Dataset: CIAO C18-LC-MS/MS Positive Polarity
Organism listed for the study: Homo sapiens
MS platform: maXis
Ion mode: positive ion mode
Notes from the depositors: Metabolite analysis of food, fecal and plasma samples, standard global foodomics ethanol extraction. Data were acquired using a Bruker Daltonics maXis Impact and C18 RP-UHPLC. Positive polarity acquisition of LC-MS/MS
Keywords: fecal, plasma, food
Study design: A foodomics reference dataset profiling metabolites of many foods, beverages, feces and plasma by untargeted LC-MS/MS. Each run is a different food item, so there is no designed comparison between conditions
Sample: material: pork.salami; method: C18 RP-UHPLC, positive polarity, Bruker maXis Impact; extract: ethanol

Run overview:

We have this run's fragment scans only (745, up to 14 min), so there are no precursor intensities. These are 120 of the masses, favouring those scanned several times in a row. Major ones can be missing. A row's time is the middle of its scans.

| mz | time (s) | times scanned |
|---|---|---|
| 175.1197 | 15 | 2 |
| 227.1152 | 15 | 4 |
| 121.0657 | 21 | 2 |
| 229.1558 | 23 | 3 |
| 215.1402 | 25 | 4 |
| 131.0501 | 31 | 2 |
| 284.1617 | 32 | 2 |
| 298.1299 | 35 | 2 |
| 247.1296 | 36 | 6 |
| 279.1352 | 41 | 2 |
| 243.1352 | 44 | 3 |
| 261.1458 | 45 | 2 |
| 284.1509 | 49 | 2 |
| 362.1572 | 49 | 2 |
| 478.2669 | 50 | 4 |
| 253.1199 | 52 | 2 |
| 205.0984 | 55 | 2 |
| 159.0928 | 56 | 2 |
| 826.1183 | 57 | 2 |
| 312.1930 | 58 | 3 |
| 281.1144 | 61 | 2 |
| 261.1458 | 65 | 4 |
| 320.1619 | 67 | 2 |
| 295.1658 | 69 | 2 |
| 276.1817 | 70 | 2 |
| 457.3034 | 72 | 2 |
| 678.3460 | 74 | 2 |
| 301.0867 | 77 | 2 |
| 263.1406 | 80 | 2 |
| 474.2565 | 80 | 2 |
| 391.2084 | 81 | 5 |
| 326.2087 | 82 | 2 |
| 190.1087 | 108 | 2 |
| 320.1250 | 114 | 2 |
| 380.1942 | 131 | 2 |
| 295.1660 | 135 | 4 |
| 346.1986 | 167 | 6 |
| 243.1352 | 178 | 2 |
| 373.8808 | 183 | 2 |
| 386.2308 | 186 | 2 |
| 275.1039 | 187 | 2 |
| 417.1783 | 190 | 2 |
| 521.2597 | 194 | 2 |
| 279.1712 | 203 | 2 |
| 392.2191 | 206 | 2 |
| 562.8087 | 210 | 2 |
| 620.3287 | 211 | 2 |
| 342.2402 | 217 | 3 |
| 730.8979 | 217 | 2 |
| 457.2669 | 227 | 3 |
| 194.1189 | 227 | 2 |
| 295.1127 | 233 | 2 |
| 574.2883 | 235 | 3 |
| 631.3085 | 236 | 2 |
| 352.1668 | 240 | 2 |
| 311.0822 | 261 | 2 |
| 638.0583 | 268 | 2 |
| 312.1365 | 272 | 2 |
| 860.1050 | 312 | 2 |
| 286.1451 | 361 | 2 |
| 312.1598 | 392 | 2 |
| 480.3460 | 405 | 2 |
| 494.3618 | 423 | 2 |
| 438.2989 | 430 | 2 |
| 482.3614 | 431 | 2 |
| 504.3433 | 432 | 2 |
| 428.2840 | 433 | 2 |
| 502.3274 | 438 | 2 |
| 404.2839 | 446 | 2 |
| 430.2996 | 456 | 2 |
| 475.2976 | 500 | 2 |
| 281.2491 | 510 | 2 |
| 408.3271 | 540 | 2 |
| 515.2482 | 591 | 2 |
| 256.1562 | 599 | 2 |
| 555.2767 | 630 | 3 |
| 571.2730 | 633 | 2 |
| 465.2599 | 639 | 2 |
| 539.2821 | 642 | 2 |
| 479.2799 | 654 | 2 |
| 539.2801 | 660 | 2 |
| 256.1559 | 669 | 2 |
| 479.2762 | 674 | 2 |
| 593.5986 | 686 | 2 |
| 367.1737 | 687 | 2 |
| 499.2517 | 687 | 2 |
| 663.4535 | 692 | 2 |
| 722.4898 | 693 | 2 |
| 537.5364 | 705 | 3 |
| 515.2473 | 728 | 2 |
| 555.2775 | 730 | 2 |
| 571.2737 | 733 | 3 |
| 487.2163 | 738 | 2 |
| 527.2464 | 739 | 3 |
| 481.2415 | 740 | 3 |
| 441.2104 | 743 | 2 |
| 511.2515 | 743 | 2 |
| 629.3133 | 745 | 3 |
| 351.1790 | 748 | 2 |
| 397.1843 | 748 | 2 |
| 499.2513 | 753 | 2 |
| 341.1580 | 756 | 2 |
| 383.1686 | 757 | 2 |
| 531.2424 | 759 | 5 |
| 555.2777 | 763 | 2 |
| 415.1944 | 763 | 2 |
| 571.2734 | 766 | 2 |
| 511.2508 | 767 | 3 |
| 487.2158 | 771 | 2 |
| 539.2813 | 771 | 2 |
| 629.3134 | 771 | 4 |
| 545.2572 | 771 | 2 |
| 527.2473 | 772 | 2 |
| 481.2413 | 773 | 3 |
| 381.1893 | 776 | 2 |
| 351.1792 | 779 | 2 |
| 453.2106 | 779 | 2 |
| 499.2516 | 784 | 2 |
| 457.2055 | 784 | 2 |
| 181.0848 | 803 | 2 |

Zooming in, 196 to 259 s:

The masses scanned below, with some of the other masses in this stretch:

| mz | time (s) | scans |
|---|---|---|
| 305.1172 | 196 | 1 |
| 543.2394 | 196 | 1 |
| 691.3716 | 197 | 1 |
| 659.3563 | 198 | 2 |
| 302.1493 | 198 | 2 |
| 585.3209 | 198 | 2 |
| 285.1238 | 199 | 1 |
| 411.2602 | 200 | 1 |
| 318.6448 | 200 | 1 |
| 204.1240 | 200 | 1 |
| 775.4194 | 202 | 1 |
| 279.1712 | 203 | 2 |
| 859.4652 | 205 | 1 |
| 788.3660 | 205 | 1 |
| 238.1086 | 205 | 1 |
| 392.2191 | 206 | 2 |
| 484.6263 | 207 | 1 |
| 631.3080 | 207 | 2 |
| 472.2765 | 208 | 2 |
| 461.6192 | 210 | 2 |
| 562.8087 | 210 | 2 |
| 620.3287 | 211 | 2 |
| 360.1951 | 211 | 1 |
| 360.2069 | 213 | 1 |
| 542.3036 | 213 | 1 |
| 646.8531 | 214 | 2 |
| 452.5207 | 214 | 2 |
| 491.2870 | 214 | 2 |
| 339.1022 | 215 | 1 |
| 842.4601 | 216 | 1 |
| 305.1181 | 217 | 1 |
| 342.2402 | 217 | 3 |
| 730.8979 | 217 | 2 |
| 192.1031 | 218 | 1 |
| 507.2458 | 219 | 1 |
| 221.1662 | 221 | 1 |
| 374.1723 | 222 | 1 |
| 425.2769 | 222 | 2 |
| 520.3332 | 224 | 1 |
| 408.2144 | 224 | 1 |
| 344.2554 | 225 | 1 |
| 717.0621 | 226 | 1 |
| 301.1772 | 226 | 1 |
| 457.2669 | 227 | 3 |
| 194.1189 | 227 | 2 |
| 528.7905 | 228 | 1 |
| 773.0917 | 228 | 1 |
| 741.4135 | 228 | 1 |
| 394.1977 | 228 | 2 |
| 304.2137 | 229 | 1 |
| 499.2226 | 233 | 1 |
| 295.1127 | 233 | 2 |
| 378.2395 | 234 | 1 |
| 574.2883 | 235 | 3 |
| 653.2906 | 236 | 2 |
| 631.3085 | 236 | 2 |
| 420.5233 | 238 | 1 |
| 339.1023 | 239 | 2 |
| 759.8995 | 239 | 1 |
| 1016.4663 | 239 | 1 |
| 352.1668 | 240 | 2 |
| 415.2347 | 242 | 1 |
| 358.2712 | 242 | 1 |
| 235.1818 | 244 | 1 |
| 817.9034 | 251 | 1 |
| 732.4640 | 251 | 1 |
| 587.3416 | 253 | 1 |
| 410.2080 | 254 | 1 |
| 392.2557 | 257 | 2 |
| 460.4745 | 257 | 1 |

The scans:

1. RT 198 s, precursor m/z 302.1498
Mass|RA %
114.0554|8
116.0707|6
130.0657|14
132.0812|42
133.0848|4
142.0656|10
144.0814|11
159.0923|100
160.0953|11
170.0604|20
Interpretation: Formula C16H19N3O3, ion [M+H]+. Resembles trp-pro (NC(Cc1c[nH]c2ccccc12)C(=O)N1CCCC1C(=O)O) but not peak for peak; possibly an isomer. Belongs to Organic acids and derivatives / Carboxylic acids and derivatives.
Peak assignments:
  132.0812 = C9H10N+
  144.0814 = C10H10N+
  159.0923 = C10H11N2+
  170.0604 = C11H8NO+

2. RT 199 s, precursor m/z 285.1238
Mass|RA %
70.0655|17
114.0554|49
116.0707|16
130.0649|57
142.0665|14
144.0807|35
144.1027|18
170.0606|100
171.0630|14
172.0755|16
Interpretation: Appears at about the same time as scan 1, and the two masses fit one molecule, C16H19N3O3, as [M+H]+ there and [M+H-NH3]+ here. The ion is then C16H17N2O3+.
Ranked candidates for C16H18N2O4 [M+H-H2O]+:
  O=C(O)C1CCCN1C(=O)C(O)Cc1c[nH]c2ccccc12 (in silico), p=13%
  not listed, p=87%
Peak assignments:
  70.0655 = C4H8N+
  114.0554 = C5H8NO2+
  116.0707 = C5H10NO2+
  130.0649 = C9H8N+
  142.0665 = C10H8N+
  144.0807 = C10H10N+
  170.0606 = C11H8NO+

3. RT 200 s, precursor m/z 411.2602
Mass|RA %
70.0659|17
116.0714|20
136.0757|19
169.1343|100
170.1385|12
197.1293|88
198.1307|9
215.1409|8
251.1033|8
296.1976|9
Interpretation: Likely formula C20H34N4O5 ([M+H]+, ion C20H35N4O5+). (p = 0.96). Likely class: Polypeptides.
Ranked candidates for C20H34N4O5 [M+H]+:
  CC(C)C(N)C(=O)N1CCCC1C(=O)NC(C(=O)N1CCCC1C(=O)O)C(C)C (in silico), p=21%
  Pro-Val-Val-Pro, CC(C)C(NC(=O)C1CCCN1)C(=O)NC(C(=O)N1CCCC1C(=O)O)C(C)C, p=4%
  not listed, p=75%
Peak assignments:
  70.0659 = C4H8N+
  116.0714 = C5H10NO2+
  169.1343 = C9H17N2O+
  197.1293 = C10H17N2O2+
  215.1409 = C10H19N2O3+
  251.1033 = C12H15N2O4+
  296.1976 = C15H26N3O3+

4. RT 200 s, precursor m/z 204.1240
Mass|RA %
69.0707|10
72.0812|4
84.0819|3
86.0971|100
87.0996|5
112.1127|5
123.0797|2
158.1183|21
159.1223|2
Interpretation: Ion formula C9H18NO4+; adduct and structure open. (p = 1.00). Likely class: Carboxylic acids and derivatives.
Peak assignments:
  69.0707 = C5H9+
  72.0812 = C4H10N+
  86.0971 = C5H12N+
  112.1127 = C7H14N+ loss of C2H4O4
  158.1183 = C8H16NO2+ loss of CH2O2

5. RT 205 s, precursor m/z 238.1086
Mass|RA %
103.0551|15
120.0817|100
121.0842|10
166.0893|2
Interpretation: Level 2: N-lactoyl-phenylalanine | C12H15NO4 | [M+H]+ | CC(O)C(=O)NC(Cc1ccccc1)C(=O)O Isomers are not excluded. Compound class: Carboxylic acids and derivatives.
Peak assignments:
  103.0551 = C8H7+
  120.0817 = C8H10N+ phenylalanine immonium

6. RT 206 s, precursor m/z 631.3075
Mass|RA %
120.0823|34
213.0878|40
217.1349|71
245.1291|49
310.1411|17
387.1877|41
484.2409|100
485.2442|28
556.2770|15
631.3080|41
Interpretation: Likely formula C30H42N6O9 ([M+H]+, ion C30H43N6O9+). (p = 0.91). Likely class: Polypeptides.
Ranked candidates for C30H42N6O9 [M+H]+:
  CC(C)C(NC(=O)C(CC(=O)O)NC(=O)C1CCCN1C(=O)C1CCCN1C(=O)C(N)Cc1ccccc1)C(=O)NCC(=O)O (in silico), p=23%
  not listed, p=77%
Peak assignments:
  120.0823 = C8H10N+
  213.0878 = C9H13N2O4+
  217.1349 = C13H17N2O+
  310.1411 = C14H20N3O5+
  556.2770 = C28H38N5O7+ loss of C2H5NO2
  631.3080 = precursor

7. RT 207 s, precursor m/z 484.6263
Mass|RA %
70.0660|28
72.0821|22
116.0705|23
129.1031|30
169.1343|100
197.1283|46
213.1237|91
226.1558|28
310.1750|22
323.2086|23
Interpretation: Fragments with one fitting formula: 116.0705 C5H10NO2+, 72.0821 C4H10N+, 70.0660 C4H8N+. Often a marker: 70.0660 (proline immonium); isomers are possible. No formula scored well. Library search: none.

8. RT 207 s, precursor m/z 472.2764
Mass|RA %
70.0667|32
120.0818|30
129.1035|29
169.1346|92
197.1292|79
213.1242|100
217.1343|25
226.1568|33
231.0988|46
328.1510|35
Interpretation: Fragments with one fitting formula: 120.0818 C8H10N+, 70.0667 C4H8N+. Often a marker: 120.0818 (phenylalanine immonium), 70.0667 (proline immonium); isomers are possible. No formula scored well. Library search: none.

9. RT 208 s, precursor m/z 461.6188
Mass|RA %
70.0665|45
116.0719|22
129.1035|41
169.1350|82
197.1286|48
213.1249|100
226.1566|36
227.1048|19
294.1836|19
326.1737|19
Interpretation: Fragments with one fitting formula: 116.0719 C5H10NO2+, 70.0665 C4H8N+. Often a marker: 70.0665 (proline immonium); isomers are possible. No formula scored well. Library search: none.

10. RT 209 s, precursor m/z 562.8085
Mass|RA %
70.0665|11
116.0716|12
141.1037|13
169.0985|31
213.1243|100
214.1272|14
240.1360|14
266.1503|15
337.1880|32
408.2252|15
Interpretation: Fragments with one fitting formula: 116.0716 C5H10NO2+, 70.0665 C4H8N+. No formula scored well. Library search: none.

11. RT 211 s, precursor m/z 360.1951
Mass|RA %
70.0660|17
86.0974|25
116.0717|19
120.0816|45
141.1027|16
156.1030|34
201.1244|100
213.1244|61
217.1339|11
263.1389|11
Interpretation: [M+H]+ of C19H25N3O4; probably Phe-Pro-Pro, NC(Cc1ccccc1)C(=O)N1CCCC1C(=O)N1CCCC1C(=O)O or a near isomer. (p = 0.77).
Peak assignments:
  70.0660 = C4H8N+
  86.0974 = C5H12N+
  116.0717 = C5H10NO2+
  120.0816 = C8H10N+
  141.1027 = C7H13N2O+
  156.1030 = C8H14NO2+
  201.1244 = C9H17N2O3+
  213.1244 = C10H17N2O3+
  217.1339 = C13H17N2O+

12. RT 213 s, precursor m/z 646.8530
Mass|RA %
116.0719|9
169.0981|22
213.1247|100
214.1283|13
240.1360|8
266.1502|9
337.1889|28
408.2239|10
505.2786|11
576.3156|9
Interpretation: Fragments with one fitting formula: 116.0719 C5H10NO2+. No formula scored well. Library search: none.

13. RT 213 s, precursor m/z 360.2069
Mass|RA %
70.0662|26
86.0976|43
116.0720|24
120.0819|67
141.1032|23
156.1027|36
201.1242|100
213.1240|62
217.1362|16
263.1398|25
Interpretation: Fragments with one fitting formula: 120.0819 C8H10N+, 116.0720 C5H10NO2+, 86.0976 C5H12N+, 70.0662 C4H8N+. Often a marker: 120.0819 (phenylalanine immonium), 86.0976 (leucine or isoleucine immonium), 70.0662 (proline immonium); isomers are possible. Ranked ion formulas (unconfirmed): C16H31N3O4P+ 0.14. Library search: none.

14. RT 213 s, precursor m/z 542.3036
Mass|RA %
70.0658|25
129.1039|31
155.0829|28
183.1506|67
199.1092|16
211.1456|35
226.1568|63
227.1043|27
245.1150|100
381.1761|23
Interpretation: Fragments with one fitting formula: 129.1039 C6H13N2O+, 70.0658 C4H8N+. Often a marker: 70.0658 (proline immonium); isomers are possible. No formula scored well. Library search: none.

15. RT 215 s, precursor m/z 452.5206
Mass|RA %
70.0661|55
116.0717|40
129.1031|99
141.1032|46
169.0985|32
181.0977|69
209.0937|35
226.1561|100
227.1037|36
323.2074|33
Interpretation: Fragments with one fitting formula: 116.0717 C5H10NO2+, 70.0661 C4H8N+. Often a marker: 70.0661 (proline immonium); isomers are possible. No formula scored well. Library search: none.

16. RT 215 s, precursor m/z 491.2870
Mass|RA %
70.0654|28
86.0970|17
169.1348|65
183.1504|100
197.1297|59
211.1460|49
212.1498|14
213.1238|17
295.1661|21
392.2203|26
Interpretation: Likely formula C25H38N4O6 ([M+H]+, ion C25H39N4O6+). (p = 0.88). Likely class: Polypeptides.
Peak assignments:
  70.0654 = C4H8N+
  86.0970 = C5H12N+
  169.1348 = C9H17N2O+
  183.1504 = C10H19N2O+
  197.1297 = C10H17N2O2+
  211.1460 = C11H19N2O2+
  213.1238 = C10H17N2O3+
  295.1661 = C15H23N2O4+
  392.2203 = C20H30N3O5+ loss of C5H9NO

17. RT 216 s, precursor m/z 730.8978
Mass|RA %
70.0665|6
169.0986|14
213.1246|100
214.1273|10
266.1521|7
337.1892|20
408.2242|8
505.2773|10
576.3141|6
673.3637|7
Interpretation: Fragments with one fitting formula: 70.0665 C4H8N+. No formula scored well. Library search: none.

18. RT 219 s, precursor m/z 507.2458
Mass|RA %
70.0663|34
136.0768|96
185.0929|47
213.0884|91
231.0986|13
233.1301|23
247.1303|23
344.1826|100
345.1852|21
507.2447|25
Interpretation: Fragments with one fitting formula: 70.0663 C4H8N+. Often a marker: 70.0663 (proline immonium); isomers are possible. No formula scored well. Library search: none.

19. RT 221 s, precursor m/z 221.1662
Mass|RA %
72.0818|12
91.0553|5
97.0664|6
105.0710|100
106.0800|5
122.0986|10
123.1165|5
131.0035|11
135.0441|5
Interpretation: Likely formula C13H20N2O ([M+H]+, ion C13H21N2O+). (p = 0.74).
Ranked candidates for C13H20N2O [M+H]+:
  2-amino-3-methyl-N-[(4-methylphenyl)methyl]butanamide, Cc1ccc(CNC(=O)C(N)C(C)C)cc1, p=22%
  N-(4-aminobutyl)-3-phenylpropanamide, NCCCCNC(=O)CCc1ccccc1 (in silico), p=3%
  not listed, p=75%
Peak assignments:
  72.0818 = C4H10N+
  91.0553 = C7H7+
  97.0664 = C6H9O+
  105.0710 = C8H9+

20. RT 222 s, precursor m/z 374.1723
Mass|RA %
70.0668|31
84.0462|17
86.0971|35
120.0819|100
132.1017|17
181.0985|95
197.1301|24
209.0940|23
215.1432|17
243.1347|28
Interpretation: Likely formula C19H23N3O5 ([M+H]+, ion C19H24N3O5+). (p = 0.77). Likely class: Carboxylic acids and derivatives.
Peak assignments:
  70.0668 = C4H8N+
  84.0462 = C4H6NO+
  86.0971 = C5H12N+
  120.0819 = C8H10N+
  181.0985 = C9H13N2O2+
  197.1301 = C10H17N2O2+
  209.0940 = C10H13N2O3+
  243.1347 = C11H19N2O4+

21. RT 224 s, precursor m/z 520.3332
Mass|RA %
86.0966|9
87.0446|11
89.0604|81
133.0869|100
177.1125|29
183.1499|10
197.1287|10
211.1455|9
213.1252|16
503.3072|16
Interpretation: Ion formula C22H50NO12+; adduct and structure open. (p = 0.96). Likely class: Organooxygen compounds.
Peak assignments:
  87.0446 = C4H7O2+
  89.0604 = C4H9O2+
  133.0869 = C6H13O3+
  177.1125 = C8H17O4+
  503.3072 = C22H47O12+ loss of NH3

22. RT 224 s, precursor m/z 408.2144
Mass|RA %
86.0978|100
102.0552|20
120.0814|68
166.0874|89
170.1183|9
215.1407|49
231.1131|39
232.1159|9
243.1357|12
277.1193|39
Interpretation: Likely formula C20H29N3O6 ([M+H]+, ion C20H30N3O6+). (p = 1.00).
Ranked candidates for C20H29N3O6 [M+H]+:
  Ile-Glu-Phe, CCC(C)C(N)C(=O)NC(CCC(=O)O)C(=O)NC(Cc1ccccc1)C(=O)O, p=17%
  Leu-Glu-Phe, CC(C)CC(N)C(=O)NC(CCC(=O)O)C(=O)NC(Cc1ccccc1)C(=O)O, p=13%
  not listed, p=70%
Peak assignments:
  86.0978 = C5H12N+
  102.0552 = C4H8NO2+
  120.0814 = C8H10N+
  166.0874 = C9H12NO2+
  170.1183 = C9H16NO2+
  215.1407 = C10H19N2O3+
  231.1131 = C13H15N2O2+
  243.1357 = C11H19N2O4+
  277.1193 = C14H17N2O4+

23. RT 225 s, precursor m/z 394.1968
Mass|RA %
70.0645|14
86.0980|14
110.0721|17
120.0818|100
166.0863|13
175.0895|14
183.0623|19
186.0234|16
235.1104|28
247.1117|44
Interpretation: Likely formula C19H27N3O6 ([M+H]+, ion C19H28N3O6+). (p = 0.88). Likely class: Polypeptides. A better scan would help confirm this.
Ranked candidates for C19H27N3O6 [M+H]+:
  Asp-Phe-Ile, CCC(C)C(NC(=O)C(Cc1ccccc1)NC(=O)C(N)CC(=O)O)C(=O)O, p=6%
  Asp-Phe-Leu, CC(C)CC(NC(=O)C(Cc1ccccc1)NC(=O)C(N)CC(=O)O)C(=O)O, p=4%
  not listed, p=90%
Peak assignments:
  70.0645 = C4H8N+
  86.0980 = C5H12N+
  110.0721 = C5H8N3+
  120.0818 = C8H10N+
  166.0863 = C9H12NO2+
  183.0623 = C4H11N2O6+
  235.1104 = C12H15N2O3+
  247.1117 = C16H13N3+•

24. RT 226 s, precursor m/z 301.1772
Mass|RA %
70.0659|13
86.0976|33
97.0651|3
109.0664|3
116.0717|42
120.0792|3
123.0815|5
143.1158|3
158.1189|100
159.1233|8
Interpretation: Likely formula C14H24N2O5 ([M+H]+, ion C14H25N2O5+). (p = 0.97). Likely class: Carboxylic acids and derivatives.
Ranked candidates for C14H24N2O5 [M+H]+:
  CCC(C)C(NC(=O)C(C)O)C(=O)N1CCCC1C(=O)O (in silico), p=14%
  not listed, p=86%
Peak assignments:
  70.0659 = C4H8N+
  86.0976 = C5H12N+
  116.0717 = C5H10NO2+
  123.0815 = C8H11O+
  158.1189 = C8H16NO2+

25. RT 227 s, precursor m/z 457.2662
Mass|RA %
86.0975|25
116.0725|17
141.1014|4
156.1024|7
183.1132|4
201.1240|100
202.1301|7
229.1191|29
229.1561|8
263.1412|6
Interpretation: Best ion formula, uncertain: C21H37N4O7+. A better scan would help confirm this. (p = 0.70).
Peak assignments:
  86.0975 = C5H12N+
  116.0725 = C5H10NO2+
  156.1024 = C8H14NO2+
  201.1240 = C9H17N2O3+
  229.1191 = C10H17N2O4+
  229.1561 = C11H21N2O3+
  263.1412 = C14H19N2O3+

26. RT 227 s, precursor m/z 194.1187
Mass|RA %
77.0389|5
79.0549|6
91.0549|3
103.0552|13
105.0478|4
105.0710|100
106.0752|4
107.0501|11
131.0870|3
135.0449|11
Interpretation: Ion formula C11H16NO2+; adduct and structure open. (p = 1.00).
Peak assignments:
  77.0389 = C6H5+
  79.0549 = C6H7+
  103.0552 = C8H7+ loss of C3H9NO2
  105.0710 = C8H9+ loss of C3H7NO2
  107.0501 = C7H7O+ loss of C4H9NO
  135.0449 = C8H7O2+ loss of C3H9N

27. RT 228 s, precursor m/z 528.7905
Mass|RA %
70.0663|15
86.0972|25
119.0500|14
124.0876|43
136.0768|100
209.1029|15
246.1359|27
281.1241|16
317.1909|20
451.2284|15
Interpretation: Fragments with one fitting formula: 86.0972 C5H12N+, 70.0663 C4H8N+. Often a marker: 86.0972 (leucine or isoleucine immonium); isomers are possible. No formula scored well. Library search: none.

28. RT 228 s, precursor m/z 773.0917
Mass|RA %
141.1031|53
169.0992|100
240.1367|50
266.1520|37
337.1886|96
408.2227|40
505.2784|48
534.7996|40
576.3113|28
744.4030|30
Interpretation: No formula scored well. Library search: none.

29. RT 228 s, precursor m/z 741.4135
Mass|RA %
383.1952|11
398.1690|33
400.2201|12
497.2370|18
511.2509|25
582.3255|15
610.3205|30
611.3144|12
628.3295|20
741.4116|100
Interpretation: Ranked ion formulas (unconfirmed): C36H61N4O10S+ 0.14. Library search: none.

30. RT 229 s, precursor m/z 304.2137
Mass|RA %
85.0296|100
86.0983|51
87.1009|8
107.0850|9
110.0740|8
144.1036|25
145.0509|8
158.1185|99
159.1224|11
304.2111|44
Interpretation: Lipid: CAR 8:0;O (C15H29NO5, [M+H]+). Only the carbons, unsaturation and extra oxygens of the chain are known.
Peak assignments:
  85.0296 = C4H5O2+
  86.0983 = C5H12N+
  144.1036 = C7H14NO2+
  145.0509 = C6H9O4+
  158.1185 = C8H16NO2+
  304.2111 = precursor

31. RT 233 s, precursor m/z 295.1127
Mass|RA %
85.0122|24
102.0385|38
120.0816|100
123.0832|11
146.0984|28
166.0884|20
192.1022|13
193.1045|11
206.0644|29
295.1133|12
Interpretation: Likely formula C14H18N2O3S ([M+H]+, ion C14H19N2O3S+). (p = 0.88). Likely class: Carboxylic acids and derivatives.
Ranked candidates for C14H18N2O3S [M+H]+:
  CC1NC(C(=O)NC(Cc2ccccc2)C(=O)O)CS1, p=20%
  not listed, p=80%
Peak assignments:
  85.0122 = C4H5S+
  102.0385 = C4H8NS+
  120.0816 = C8H10N+
  146.0984 = C10H12N+
  166.0884 = C9H12NO2+
  192.1022 = C11H14NO2+
  206.0644 = C11H12NOS+ loss of C3H7NO2
  295.1133 = precursor

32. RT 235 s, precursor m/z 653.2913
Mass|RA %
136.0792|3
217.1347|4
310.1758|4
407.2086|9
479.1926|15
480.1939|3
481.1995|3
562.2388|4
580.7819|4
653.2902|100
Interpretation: Likely formula C30H42N6O9 ([M+Na]+, ion C30H42N6NaO9+). (p = 0.84). Likely class: Polypeptides. This ion alone may not settle the call.
Peak assignments:
  217.1347 = C13H17N2O+
  653.2902 = precursor

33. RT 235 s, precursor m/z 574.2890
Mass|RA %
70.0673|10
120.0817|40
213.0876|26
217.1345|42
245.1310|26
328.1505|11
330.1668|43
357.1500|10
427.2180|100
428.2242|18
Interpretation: Fragments with one fitting formula: 120.0817 C8H10N+. Often a marker: 120.0817 (phenylalanine immonium); isomers are possible. No formula scored well. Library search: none.

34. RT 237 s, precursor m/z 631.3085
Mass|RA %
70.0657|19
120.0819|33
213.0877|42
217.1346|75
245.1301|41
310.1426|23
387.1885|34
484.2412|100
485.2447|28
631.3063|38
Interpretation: Comes out with scan 32, and together they fit one molecule, C30H42N6O9, as [M+Na]+ there and [M+H]+ here. That would make the ion C30H43N6O9+.
Ranked candidates for C30H42N6O9 [M+H]+:
  CC(C)C(NC(=O)C(CC(=O)O)NC(=O)C1CCCN1C(=O)C1CCCN1C(=O)C(N)Cc1ccccc1)C(=O)NCC(=O)O (in silico), p=23%
  not listed, p=77%
Peak assignments:
  70.0657 = C4H8N+
  120.0819 = C8H10N+
  213.0877 = C9H13N2O4+
  217.1346 = C13H17N2O+
  245.1301 = C14H17N2O2+
  310.1426 = C14H20N3O5+
  631.3063 = precursor

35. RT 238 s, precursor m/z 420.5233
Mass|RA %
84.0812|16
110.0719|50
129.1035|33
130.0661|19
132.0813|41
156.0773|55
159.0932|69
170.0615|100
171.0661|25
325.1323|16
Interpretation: Fragments with one fitting formula: 132.0813 C9H10N+, 130.0661 C9H8N+, 84.0812 C5H10N+. Often a marker: 130.0661 (indole methylene), 84.0812 (lysine or pipecolate immonium); isomers are possible. No formula scored well. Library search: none.

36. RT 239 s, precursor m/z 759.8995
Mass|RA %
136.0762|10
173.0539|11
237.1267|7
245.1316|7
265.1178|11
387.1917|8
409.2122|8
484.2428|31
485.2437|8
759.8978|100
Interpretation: No formula scored well. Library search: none.

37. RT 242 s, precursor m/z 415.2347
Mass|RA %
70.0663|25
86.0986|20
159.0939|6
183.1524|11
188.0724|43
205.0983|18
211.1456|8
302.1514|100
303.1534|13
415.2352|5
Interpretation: [M+H]+ of C22H30N4O4; a weak lead is CCC(C)C(N)C(=O)N1CCCC1C(=O)NC(Cc1c[nH]c2ccccc12)C(=O)O or something close to it. (p = 0.52). Likely class: Carboxylic acids and derivatives.
Ranked candidates for C22H30N4O4 [M+H]+:
  CCC(C)C(N)C(=O)N1CCCC1C(=O)NC(Cc1c[nH]c2ccccc12)C(=O)O, p=23%
  CC(C)CC(N)C(=O)N1CCCC1C(=O)NC(Cc1c[nH]c2ccccc12)C(=O)O, p=16%
  not listed, p=61%
Peak assignments:
  70.0663 = C4H8N+
  159.0939 = C10H11N2+
  188.0724 = C11H10NO2+
  205.0983 = C11H13N2O2+
  211.1456 = C11H19N2O2+
  302.1514 = C16H20N3O3+
  415.2352 = precursor

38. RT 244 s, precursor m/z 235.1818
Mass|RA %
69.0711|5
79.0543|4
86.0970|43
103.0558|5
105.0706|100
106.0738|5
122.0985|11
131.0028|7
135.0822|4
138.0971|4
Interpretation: Likely formula C14H22N2O ([M+H]+, ion C14H23N2O+). (p = 0.86).
Ranked candidates for C14H22N2O [M+H]+:
  N-(5-aminopentyl)-3-phenylpropanamide, NCCCCCNC(=O)CCc1ccccc1 (in silico), p=19%
  not listed, p=81%
Peak assignments:
  69.0711 = C5H9+
  79.0543 = C6H7+
  86.0970 = C5H12N+
  103.0558 = C8H7+
  105.0706 = C8H9+
  122.0985 = C8H12N+

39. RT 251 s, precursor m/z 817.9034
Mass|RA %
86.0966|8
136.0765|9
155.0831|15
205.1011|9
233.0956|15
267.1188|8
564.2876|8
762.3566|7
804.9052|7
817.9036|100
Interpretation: Fragments with one fitting formula: 86.0966 C5H12N+. Often a marker: 86.0966 (leucine or isoleucine immonium); isomers are possible. No formula scored well. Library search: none.

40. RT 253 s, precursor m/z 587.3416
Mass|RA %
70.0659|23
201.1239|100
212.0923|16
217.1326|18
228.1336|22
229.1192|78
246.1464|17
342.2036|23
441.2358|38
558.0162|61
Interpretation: Best ion formula, uncertain: C26H47N6O9+. (p = 0.54).
Peak assignments:
  70.0659 = C4H8N+
  201.1239 = C9H17N2O3+
  228.1336 = C5H18N5O5+
  229.1192 = C10H17N2O4+
  246.1464 = C10H20N3O4+

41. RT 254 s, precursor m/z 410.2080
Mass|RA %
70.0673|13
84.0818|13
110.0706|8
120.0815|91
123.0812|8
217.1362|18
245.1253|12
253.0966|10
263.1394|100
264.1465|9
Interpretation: Fragments with one fitting formula: 120.0815 C8H10N+, 84.0818 C5H10N+. Often a marker: 120.0815 (phenylalanine immonium); isomers are possible. No formula scored well. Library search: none. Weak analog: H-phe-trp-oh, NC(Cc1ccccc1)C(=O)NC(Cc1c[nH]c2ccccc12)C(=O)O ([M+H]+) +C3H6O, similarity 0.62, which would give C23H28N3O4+.

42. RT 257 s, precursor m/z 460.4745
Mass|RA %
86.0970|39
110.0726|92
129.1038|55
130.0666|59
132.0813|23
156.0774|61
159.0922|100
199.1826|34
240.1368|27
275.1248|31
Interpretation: Fragments with one fitting formula: 132.0813 C9H10N+, 130.0666 C9H8N+, 129.1038 C6H13N2O+, 86.0970 C5H12N+. Often a marker: 130.0666 (indole methylene), 86.0970 (leucine or isoleucine immonium); isomers are possible. No formula scored well. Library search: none.

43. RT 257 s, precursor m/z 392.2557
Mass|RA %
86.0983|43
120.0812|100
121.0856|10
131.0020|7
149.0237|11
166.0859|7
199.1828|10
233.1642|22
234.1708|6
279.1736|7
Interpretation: [M+H]+ of C21H33N3O4; a weak lead is Phe-Leu-Ile, CCC(C)C(NC(=O)C(CC(C)C)NC(=O)C(N)Cc1ccccc1)C(=O)O or something close to it. (p = 0.52). Likely class: Polypeptides.
Peak assignments:
  86.0983 = C5H12N+
  120.0812 = C8H10N+
  149.0237 = C8H5O3+
  199.1828 = C11H23N2O+
  234.1708 = C11H24NO4+
  279.1736 = C15H23N2O3+

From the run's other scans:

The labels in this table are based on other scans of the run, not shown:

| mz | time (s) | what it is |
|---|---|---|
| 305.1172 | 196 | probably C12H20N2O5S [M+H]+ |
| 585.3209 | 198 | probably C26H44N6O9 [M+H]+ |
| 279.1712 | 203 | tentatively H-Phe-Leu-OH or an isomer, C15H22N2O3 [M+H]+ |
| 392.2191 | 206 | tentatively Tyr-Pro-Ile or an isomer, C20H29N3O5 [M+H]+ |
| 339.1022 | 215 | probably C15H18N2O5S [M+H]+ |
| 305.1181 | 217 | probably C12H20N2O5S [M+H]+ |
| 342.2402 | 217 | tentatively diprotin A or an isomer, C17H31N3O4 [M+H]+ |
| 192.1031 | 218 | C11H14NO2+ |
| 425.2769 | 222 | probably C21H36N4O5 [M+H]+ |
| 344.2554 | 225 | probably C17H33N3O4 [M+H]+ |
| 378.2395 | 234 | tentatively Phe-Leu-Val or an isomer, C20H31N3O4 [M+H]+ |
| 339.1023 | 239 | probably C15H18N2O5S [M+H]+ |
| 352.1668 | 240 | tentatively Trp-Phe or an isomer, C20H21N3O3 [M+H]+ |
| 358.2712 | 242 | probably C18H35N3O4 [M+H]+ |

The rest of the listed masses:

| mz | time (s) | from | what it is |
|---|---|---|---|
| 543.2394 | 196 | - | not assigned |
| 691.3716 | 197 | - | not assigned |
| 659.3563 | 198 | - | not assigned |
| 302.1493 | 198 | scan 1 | tentatively trp-pro or an isomer, C16H19N3O3 [M+H]+ |
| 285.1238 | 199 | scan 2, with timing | probably [M+H-NH3]+ of the molecule that gives 302.1493 (tentatively trp-pro or an isomer) |
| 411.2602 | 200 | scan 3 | probably C20H34N4O5 [M+H]+ |
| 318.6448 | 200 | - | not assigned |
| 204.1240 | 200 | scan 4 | C9H18NO4+ |
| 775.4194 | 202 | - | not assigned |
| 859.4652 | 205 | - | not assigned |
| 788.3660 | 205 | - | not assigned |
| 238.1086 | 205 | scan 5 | putatively N-lactoyl-phenylalanine, C12H15NO4 [M+H]+ |
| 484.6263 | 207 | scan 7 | not assigned |
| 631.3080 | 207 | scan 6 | probably C30H42N6O9 [M+H]+ |
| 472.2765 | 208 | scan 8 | not assigned |
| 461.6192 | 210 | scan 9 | not assigned |
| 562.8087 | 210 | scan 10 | not assigned |
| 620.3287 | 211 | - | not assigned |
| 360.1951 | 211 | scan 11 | likely Phe-Pro-Pro or an isomer, C19H25N3O4 [M+H]+ |
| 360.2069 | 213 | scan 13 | not assigned |
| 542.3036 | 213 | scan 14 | not assigned |
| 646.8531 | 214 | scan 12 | not assigned |
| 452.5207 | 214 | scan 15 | not assigned |
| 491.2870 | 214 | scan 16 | probably C25H38N4O6 [M+H]+ |
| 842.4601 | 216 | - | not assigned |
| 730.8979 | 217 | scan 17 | not assigned |
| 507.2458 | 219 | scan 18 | not assigned |
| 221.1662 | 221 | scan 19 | probably C13H20N2O [M+H]+ |
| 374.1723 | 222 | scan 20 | probably C19H23N3O5 [M+H]+ |
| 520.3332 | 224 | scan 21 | C22H50NO12+ |
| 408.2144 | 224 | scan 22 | probably C20H29N3O6 [M+H]+ |
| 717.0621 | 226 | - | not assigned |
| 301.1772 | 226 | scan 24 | probably C14H24N2O5 [M+H]+ |
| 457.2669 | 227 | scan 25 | tentatively C21H37N4O7+ |
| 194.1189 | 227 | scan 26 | C11H16NO2+ |
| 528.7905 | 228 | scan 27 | not assigned |
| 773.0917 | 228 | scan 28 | not assigned |
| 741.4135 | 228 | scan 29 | not assigned |
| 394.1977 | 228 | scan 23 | probably C19H27N3O6 [M+H]+ |
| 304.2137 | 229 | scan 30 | CAR 8:0;O, C15H29NO5 [M+H]+ |
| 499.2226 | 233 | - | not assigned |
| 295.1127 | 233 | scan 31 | probably C14H18N2O3S [M+H]+ |
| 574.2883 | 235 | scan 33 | not assigned |
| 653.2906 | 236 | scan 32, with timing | probably [M+Na]+ of the molecule that gives 631.3085 (C30H42N6O9) |
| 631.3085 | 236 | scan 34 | probably C30H42N6O9 [M+H]+ |
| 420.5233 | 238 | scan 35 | not assigned |
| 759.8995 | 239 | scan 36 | not assigned |
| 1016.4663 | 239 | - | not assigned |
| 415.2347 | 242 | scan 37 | tentatively CCC(C)C(N)C(=O)N1CCCC1C(=O)NC(Cc1c[nH]c2ccccc12)C(=O)O or an isomer, C22H30N4O4 [M+H]+ |
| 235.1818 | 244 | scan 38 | probably C14H22N2O [M+H]+ |
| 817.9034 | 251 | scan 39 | not assigned |
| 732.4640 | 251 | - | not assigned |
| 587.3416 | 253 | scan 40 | tentatively C26H47N6O9+ |
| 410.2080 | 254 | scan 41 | not assigned |
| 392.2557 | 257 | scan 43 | tentatively Phe-Leu-Ile or an isomer, C21H33N3O4 [M+H]+ |
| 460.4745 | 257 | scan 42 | not assigned |

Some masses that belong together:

- At 198 s, 2 masses probably come from one molecule, tentatively trp-pro or an isomer (C16H19N3O3): 302.1493 [M+H]+ and 285.1238 [M+H-NH3]+.
- At 236 s, 2 masses probably come from one molecule, C30H42N6O9: 631.3085 [M+H]+ and 653.2906 [M+Na]+.